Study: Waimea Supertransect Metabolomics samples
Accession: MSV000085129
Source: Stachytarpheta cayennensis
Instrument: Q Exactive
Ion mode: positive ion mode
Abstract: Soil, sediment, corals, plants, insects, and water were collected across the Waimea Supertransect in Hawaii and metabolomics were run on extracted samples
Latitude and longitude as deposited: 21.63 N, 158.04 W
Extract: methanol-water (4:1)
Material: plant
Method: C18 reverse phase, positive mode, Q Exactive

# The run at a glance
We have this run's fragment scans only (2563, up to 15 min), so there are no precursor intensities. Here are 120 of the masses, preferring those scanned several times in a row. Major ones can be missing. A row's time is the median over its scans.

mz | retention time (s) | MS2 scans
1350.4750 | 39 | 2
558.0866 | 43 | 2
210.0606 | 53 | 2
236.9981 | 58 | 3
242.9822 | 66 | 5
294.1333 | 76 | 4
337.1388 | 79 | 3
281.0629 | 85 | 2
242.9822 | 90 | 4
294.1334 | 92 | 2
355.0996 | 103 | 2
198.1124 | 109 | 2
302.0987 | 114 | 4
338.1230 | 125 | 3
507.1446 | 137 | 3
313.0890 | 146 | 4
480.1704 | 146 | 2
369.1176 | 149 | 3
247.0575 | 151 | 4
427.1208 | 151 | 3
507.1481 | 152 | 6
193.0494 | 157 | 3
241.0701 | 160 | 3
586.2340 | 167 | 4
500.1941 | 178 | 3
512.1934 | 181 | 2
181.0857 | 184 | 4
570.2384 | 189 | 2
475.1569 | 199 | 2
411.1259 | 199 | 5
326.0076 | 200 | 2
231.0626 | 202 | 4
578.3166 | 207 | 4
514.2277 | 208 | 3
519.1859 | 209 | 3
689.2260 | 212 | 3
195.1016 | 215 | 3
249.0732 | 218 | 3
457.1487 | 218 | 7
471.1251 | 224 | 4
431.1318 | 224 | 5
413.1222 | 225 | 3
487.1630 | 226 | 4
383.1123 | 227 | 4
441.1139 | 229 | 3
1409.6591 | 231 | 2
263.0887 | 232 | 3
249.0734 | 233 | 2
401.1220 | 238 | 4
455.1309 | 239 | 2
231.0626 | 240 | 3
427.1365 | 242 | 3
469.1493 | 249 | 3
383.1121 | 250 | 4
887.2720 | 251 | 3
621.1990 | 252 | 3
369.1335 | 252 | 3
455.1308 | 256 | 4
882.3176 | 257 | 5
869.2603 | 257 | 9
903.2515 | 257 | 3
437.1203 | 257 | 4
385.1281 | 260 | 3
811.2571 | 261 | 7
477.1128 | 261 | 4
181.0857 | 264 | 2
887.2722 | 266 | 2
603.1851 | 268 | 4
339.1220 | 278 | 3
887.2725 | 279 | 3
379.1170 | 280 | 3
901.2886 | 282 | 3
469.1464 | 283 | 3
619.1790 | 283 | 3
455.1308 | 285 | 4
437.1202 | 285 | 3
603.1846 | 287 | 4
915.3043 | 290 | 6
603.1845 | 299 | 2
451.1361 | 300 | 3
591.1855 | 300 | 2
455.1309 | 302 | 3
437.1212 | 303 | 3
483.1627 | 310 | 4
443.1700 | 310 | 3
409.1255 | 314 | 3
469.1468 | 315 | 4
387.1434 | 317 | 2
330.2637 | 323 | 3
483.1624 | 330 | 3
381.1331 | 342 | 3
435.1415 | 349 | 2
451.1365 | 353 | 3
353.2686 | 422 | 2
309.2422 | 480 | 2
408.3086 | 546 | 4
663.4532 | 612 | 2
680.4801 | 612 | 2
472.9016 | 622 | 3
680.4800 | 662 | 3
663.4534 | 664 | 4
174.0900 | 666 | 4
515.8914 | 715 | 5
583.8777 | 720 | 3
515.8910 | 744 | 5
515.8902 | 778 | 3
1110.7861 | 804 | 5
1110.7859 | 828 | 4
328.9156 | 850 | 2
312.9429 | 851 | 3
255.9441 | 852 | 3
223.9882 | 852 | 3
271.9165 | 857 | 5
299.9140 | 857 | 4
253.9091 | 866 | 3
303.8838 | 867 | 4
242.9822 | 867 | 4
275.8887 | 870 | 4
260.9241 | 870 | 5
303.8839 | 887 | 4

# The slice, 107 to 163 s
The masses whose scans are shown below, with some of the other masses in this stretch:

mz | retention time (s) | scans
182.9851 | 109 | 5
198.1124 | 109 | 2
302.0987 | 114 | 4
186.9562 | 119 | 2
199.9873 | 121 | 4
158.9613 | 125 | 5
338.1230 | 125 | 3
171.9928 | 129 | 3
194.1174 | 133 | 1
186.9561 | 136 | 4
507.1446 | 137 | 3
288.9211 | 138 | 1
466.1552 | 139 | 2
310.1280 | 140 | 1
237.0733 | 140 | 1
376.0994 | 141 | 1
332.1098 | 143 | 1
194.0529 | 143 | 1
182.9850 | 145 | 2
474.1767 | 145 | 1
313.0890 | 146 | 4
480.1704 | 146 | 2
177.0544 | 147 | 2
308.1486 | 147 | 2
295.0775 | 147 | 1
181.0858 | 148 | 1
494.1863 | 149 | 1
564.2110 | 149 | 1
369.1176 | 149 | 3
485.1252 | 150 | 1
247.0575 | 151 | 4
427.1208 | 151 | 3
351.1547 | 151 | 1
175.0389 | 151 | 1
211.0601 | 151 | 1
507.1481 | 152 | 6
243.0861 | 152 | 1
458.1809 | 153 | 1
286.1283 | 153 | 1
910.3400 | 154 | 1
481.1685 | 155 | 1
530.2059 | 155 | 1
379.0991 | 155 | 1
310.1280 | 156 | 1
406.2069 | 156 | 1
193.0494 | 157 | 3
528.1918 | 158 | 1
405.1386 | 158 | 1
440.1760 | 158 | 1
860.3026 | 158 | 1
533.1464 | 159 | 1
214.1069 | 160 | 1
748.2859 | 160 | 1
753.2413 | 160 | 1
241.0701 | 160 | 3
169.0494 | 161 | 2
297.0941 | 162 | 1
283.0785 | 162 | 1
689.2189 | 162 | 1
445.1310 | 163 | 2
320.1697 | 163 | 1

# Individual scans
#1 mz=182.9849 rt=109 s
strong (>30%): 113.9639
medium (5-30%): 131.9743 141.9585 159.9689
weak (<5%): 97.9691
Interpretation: Likely inorganic or metal-containing ion.

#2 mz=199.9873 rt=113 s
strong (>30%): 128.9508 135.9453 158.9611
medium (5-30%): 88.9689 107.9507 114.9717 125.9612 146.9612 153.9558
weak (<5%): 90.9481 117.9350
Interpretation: Likely inorganic or metal-containing ion.

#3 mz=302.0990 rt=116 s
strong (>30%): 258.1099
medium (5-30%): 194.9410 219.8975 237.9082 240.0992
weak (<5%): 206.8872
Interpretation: Ion C14H17NNaO5+, likely [M+Na]+ of C14H17NO5; structure open.
Peaks: m/z 258.1099 C13H17NNaO3+ (CO2 lost) | m/z 240.0992 C13H15NNaO2+ (CH2O3 lost)

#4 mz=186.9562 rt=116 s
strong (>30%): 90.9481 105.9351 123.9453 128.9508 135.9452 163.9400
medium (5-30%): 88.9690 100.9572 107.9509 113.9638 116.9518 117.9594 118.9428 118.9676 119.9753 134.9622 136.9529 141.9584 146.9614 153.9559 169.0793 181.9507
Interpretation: Likely inorganic or metal-containing ion.

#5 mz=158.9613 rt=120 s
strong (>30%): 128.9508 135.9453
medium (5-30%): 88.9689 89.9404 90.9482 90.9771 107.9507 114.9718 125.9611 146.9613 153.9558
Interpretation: Likely salt cluster ion.

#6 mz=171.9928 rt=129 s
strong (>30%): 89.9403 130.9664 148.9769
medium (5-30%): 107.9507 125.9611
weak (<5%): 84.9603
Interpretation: Likely inorganic or metal-containing ion.

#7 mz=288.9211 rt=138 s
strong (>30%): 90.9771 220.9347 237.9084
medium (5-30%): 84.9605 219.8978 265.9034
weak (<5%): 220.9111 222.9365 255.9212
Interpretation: Likely inorganic or metal-containing ion.

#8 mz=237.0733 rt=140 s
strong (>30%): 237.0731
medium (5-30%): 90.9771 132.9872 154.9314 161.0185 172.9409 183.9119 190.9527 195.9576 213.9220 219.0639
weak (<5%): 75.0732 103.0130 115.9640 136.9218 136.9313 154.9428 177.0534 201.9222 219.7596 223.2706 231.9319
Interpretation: Likely inorganic or metal-containing ion.

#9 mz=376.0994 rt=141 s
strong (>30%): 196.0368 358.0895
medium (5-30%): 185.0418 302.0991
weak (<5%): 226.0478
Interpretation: Ion formula probably C16H19NNaO8+.
Peaks: m/z 358.0895 C16H17NNaO7+ (H2O lost) | m/z 226.0478 C11H9NNaO3+ (C5H10O5 lost) | m/z 196.0368 C10H7NNaO2+ (C6H12O6 lost) | m/z 185.0418 C6H10NaO5+ (C10H9NO3 lost)
Possible structures for C16H19NO8 [M+Na]+ (probability): O=C(O)C(O)c1cn(C2OC(CO)C(O)C(O)C2O)c2ccccc12 (in silico), p=0.16 | something else, p=0.84

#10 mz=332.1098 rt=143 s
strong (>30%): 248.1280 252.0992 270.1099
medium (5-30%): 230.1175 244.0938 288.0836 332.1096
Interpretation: Ion formula probably C15H19NNaO6+.
Peaks: m/z 332.1096 precursor | m/z 270.1099 C14H17NNaO3+ (CH2O3 lost) | m/z 252.0992 C14H15NNaO2+ (CH4O4 lost) | m/z 248.1280 C14H18NO3+ (CHNaO3 lost) | m/z 230.1175 C14H16NO2+ (CH3NaO4 lost)

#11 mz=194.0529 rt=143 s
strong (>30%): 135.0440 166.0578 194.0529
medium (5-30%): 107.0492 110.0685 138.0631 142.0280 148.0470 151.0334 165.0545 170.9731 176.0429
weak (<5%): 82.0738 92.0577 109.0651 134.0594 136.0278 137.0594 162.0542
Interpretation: Ion formula C10H9O4+; adduct and structure open. The selected precursor is its M+1 isotope peak.

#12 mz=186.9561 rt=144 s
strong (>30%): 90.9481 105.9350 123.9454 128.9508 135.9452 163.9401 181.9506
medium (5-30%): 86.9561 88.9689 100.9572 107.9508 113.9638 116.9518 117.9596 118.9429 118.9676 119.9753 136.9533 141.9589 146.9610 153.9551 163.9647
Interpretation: Likely inorganic or metal-containing ion.

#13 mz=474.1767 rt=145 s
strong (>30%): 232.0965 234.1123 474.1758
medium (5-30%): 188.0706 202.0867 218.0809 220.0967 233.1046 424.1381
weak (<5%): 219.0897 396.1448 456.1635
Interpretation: Ion formula probably C24H28NO9+.
Peaks: m/z 474.1758 precursor | m/z 396.1448 C22H22NO6+ (C2H6O3 lost) | m/z 234.1123 C13H16NO3+ | m/z 232.0965 C13H14NO3+ | m/z 220.0967 C12H14NO3+ | m/z 218.0809 C12H12NO3+ | m/z 202.0867 C12H12NO2+ | m/z 188.0706 C11H10NO2+

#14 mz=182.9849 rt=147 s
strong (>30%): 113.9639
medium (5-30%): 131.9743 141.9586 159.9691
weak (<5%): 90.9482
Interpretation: Likely inorganic or metal-containing ion.

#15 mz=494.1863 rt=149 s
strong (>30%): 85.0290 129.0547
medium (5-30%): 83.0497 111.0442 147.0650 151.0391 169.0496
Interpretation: Tentatively COc1cc(C(=O)O)ccc1OC1OC(CO)C(O)C(O)C1OC1OC(C)C(O)C(O)C1O or a related isomer (C20H28O13, [M+NH4]+).
Peaks: m/z 169.0496 C8H9O4+ | m/z 151.0391 C8H7O3+ | m/z 147.0650 C6H11O4+ | m/z 129.0547 C6H9O3+ | m/z 111.0442 C6H7O2+ | m/z 85.0290 C4H5O2+ | m/z 83.0497 C5H7O+

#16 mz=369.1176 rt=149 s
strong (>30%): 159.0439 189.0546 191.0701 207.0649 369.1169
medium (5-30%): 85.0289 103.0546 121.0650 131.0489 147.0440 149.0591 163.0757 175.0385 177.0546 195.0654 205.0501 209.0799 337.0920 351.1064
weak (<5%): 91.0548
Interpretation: Ion formula probably C17H21O9+. This scan alone may not settle the call.
Peaks: m/z 369.1169 precursor | m/z 337.0920 C16H17O8+ (CH4O lost) | m/z 207.0649 C11H11O4+ (C6H10O5 lost) | m/z 205.0501 C11H9O4+ (C6H12O5 lost) | m/z 195.0654 C10H11O4+ (C7H10O5 lost) | m/z 191.0701 C11H11O3+ (C6H10O6 lost) | m/z 189.0546 C11H9O3+ (C6H12O6 lost) | m/z 177.0546 C10H9O3+ (C7H12O6 lost) | m/z 175.0385 C10H7O3+ (C7H14O6 lost) | m/z 163.0757 C10H11O2+ | m/z 159.0439 C10H7O2+ | m/z 149.0591 C9H9O2+ | m/z 147.0440 C9H7O2+ | m/z 131.0489 C9H7O+ | m/z 121.0650 C8H9O+ | m/z 103.0546 C8H7+ | m/z 91.0548 C7H7+ | m/z 85.0289 C4H5O2+

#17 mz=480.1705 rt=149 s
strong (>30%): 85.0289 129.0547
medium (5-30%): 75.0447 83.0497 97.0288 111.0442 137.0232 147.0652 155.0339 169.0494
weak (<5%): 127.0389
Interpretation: Ion C19H30NO13+, likely [M+NH4]+ of C19H26O13; structure open.
Peaks: m/z 169.0494 C8H9O4+ | m/z 155.0339 C7H7O4+ | m/z 147.0652 C6H11O4+ | m/z 137.0232 C7H5O3+ | m/z 129.0547 C6H9O3+ | m/z 127.0389 C6H7O3+ | m/z 111.0442 C6H7O2+ | m/z 97.0288 C5H5O2+ | m/z 85.0289 C4H5O2+ | m/z 83.0497 C5H7O+ | m/z 75.0447 C3H7O2+

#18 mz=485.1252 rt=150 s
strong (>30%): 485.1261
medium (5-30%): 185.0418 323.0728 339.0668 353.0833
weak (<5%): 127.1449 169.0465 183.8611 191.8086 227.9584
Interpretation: Comes out with scan 17, and the two masses fit one molecule, C19H26O13, as [M+NH4]+ there and [M+Na]+ here. That would make the ion C19H26NaO13+.

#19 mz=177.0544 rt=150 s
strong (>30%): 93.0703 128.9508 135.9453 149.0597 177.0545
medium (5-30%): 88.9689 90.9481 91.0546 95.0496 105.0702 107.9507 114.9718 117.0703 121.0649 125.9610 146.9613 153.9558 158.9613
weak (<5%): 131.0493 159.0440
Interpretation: Ion formula probably C10H9O3+. Much of the strong signal is not assigned to this ion.

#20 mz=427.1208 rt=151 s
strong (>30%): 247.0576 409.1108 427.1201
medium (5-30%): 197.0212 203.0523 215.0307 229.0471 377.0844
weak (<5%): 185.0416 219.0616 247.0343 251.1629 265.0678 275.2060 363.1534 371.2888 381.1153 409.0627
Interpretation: Tentatively Theviridoside, COC(=O)C1=COC(OC2OC(CO)C(O)C(O)C2O)C2C(CO)=CCC12O or a related isomer (C17H24O11, [M+Na]+).
Peaks: m/z 427.1201 precursor | m/z 409.1108 C17H22NaO10+ (H2O lost) | m/z 381.1153 C16H22NaO9+ (CH2O2 lost) | m/z 265.0678 C11H14NaO6+ (C6H10O5 lost) | m/z 247.0576 C11H12NaO5+ (C6H12O6 lost) | m/z 229.0471 C11H10NaO4+ (C6H14O7 lost) | m/z 203.0523 C6H12NaO6+ | m/z 185.0416 C6H10NaO5+
Possible structures for C17H24O11 [M+Na]+ (probability): Theviridoside, COC(=O)C1=COC(OC2OC(CO)C(O)C(O)C2O)C2C(CO)=CCC12O, p=0.17 | 5,9-epi-7,8-didehydropenstemoside, COC(=O)C1=COC(OC2OC(CO)C(O)C(O)C2O)C2C(C)=CC(O)C12O, p=0.05 | something else, p=0.78

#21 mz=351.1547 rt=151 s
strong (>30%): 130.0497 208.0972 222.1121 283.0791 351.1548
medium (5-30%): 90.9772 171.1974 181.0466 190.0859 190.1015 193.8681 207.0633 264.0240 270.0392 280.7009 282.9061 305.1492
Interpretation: Ion C17H23N2O6+, likely [M+H]+ of C17H22N2O6; structure open. This scan alone may not settle the call.
Peaks: m/z 351.1548 precursor | m/z 305.1492 C16H21N2O4+ (CH2O2 lost) | m/z 222.1121 C12H16NO3+ (C5H7NO3 lost) | m/z 208.0972 C11H14NO3+ (C6H9NO3 lost) | m/z 190.0859 C11H12NO2+ (C6H11NO4 lost) | m/z 181.0466 C4H9N2O6+ (C13H14 lost) | m/z 130.0497 C5H8NO3+
Possible structures for C17H22N2O6 [M+H]+ (probability): CC(NC(Cc1ccc(O)cc1)C(=O)O)C(=O)N1CCCC1C(=O)O, p=0.39 | CC(NC(COc1ccccc1)C(=O)O)C(=O)N1CCCC1C(=O)O, p=0.03 | something else, p=0.58

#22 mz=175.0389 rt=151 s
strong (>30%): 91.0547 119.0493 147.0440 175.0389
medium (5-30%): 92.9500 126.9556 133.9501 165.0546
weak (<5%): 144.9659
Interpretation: Ion formula C10H7O3+; adduct and structure open. This scan alone may not settle the call.
Peaks: m/z 175.0389 precursor | m/z 147.0440 C9H7O2+ (CO lost) | m/z 119.0493 C8H7O+ (C2O2 lost) | m/z 91.0547 C7H7+ (C3O3 lost)

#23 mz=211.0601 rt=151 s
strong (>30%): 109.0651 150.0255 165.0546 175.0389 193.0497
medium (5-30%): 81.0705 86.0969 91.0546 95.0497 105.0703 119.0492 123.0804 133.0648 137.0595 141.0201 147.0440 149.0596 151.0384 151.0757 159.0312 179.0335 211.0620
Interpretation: Ion formula C10H11O5+; adduct and structure open.
Peaks: m/z 211.0620 precursor | m/z 193.0497 C10H9O4+ (H2O lost) | m/z 179.0335 C9H7O4+ (CH4O lost) | m/z 175.0389 C10H7O3+ (2 H2O lost) | m/z 165.0546 C9H9O3+ (CH2O2 lost) | m/z 151.0384 C8H7O3+ (C2H4O2 lost) | m/z 149.0596 C9H9O2+ (CH2O3 lost) | m/z 147.0440 C9H7O2+ (CH2O2 + H2O lost) | m/z 137.0595 C8H9O2+ (C2H2O3 lost) | m/z 133.0648 C9H9O+ (CH2O4 lost) | m/z 123.0804 C8H11O+ (C2O4 lost) | m/z 119.0492 C8H7O+ (C2H4O4 lost) | m/z 109.0651 C7H9O+ (C3H2O4 lost) | m/z 105.0703 C8H9+ (C2H2O5 lost) | m/z 95.0497 C6H7O+ (C4H4O4 lost) | m/z 91.0546 C7H7+ (C3H4O5 lost) | m/z 81.0705 C6H9+ (C4H2O5 lost)

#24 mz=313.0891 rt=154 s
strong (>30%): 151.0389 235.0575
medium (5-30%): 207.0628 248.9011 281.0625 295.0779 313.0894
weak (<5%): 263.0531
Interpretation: Mass differences fit CH4O to 281.0625.

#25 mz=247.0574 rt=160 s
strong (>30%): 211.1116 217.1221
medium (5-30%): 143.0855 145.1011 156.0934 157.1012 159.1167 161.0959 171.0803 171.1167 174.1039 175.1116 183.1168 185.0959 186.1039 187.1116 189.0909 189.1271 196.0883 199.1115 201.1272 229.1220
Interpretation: Unassigned.

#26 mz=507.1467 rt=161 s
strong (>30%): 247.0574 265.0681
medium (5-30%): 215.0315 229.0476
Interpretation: Ion formula probably C22H28NaO12+.
Peaks: m/z 265.0681 C11H14NaO6+ | m/z 247.0574 C11H12NaO5+ | m/z 229.0476 C11H10NaO4+ | m/z 215.0315 C10H8NaO4+

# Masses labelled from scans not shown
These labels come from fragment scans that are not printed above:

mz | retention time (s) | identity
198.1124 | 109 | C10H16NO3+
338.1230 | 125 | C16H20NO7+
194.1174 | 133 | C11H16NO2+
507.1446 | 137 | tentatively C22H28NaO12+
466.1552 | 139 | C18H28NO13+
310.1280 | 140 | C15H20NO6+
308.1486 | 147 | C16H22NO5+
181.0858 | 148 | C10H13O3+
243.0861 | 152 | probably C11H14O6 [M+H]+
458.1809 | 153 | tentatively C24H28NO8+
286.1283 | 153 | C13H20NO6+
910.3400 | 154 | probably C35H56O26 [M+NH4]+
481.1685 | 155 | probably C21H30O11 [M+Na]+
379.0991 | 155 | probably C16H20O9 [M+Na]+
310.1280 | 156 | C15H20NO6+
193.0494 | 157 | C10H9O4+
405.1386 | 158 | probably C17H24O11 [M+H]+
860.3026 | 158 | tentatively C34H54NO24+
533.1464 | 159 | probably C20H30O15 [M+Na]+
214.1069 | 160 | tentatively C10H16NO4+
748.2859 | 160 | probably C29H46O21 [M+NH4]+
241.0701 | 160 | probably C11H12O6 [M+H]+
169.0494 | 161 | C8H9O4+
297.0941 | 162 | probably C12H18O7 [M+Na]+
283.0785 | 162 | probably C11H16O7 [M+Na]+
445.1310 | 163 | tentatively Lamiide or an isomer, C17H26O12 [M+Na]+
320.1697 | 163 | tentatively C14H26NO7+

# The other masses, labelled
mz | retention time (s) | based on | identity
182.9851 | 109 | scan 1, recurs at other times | probably an inorganic or metal-containing ion (perhaps background, or a peak's tail)
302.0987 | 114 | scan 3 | probably C14H17NO5 [M+Na]+
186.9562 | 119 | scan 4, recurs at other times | probably an inorganic or metal-containing ion (perhaps background, or a peak's tail)
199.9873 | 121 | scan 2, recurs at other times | probably an inorganic or metal-containing ion (perhaps background, or a peak's tail)
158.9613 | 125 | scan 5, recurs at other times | probably a salt cluster ion (perhaps background, or a peak's tail)
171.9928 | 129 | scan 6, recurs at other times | probably an inorganic or metal-containing ion (perhaps background, or a peak's tail)
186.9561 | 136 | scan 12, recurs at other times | probably an inorganic or metal-containing ion (perhaps background, or a peak's tail)
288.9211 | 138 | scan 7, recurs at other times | probably an inorganic or metal-containing ion (perhaps background, or a peak's tail)
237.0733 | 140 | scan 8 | probably an inorganic or metal-containing ion
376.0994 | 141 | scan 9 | tentatively C16H19NNaO8+
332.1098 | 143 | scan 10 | tentatively C15H19NNaO6+
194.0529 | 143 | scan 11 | perhaps an isotope peak of C10H9O4+
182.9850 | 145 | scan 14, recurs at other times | probably an inorganic or metal-containing ion (perhaps background, or a peak's tail)
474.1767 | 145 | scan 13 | tentatively C24H28NO9+
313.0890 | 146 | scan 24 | unknown
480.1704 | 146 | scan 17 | probably C19H26O13 [M+NH4]+
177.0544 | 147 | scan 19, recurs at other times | tentatively C10H9O3+ (the spectrum may be mixed) (perhaps background, or a peak's tail)
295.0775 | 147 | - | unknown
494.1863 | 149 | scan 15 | tentatively COc1cc(C(=O)O)ccc1OC1OC(CO)C(O)C(O)C1OC1OC(C)C(O)C(O)C1O or an isomer, C20H28O13 [M+NH4]+
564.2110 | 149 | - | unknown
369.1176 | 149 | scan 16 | tentatively C17H21O9+
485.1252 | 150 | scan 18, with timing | probably [M+Na]+ of the molecule that gives 480.1704 (C19H26O13)
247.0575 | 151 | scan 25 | unknown
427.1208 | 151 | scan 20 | tentatively Theviridoside or an isomer, C17H24O11 [M+Na]+
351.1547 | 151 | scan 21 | probably C17H22N2O6 [M+H]+
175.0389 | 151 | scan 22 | probably C10H7O3+
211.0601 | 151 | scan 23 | C10H11O5+
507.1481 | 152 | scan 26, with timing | probably [2M+Na]+ of the molecule that gives 243.0861 (C11H14O6)
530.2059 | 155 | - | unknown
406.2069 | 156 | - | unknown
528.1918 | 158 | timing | probably [M+NH4]+ of the molecule that gives 533.1464 (C20H30O15)
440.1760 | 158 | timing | probably [M+NH4]+ of the molecule that gives 445.1310 (tentatively Lamiide or an isomer)
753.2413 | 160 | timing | probably [M+Na]+ of the molecule that gives 748.2859 (C29H46O21)
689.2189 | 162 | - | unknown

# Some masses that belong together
- At 146 s, 2 masses probably come from one molecule, C19H26O13: 480.1704 [M+NH4]+ and 485.1252 [M+Na]+.
- At 152 s, 2 masses probably come from one molecule, C11H14O6: 243.0861 [M+H]+ and 507.1481 [2M+Na]+.
- At 159 s, 2 masses probably come from one molecule, C20H30O15: 533.1464 [M+Na]+ and 528.1918 [M+NH4]+.
- At 160 s, 2 masses probably come from one molecule, C29H46O21: 748.2859 [M+NH4]+ and 753.2413 [M+Na]+.
- At 163 s, 2 masses probably come from one molecule, tentatively Lamiide or an isomer (C17H26O12): 445.1310 [M+Na]+ and 440.1760 [M+NH4]+.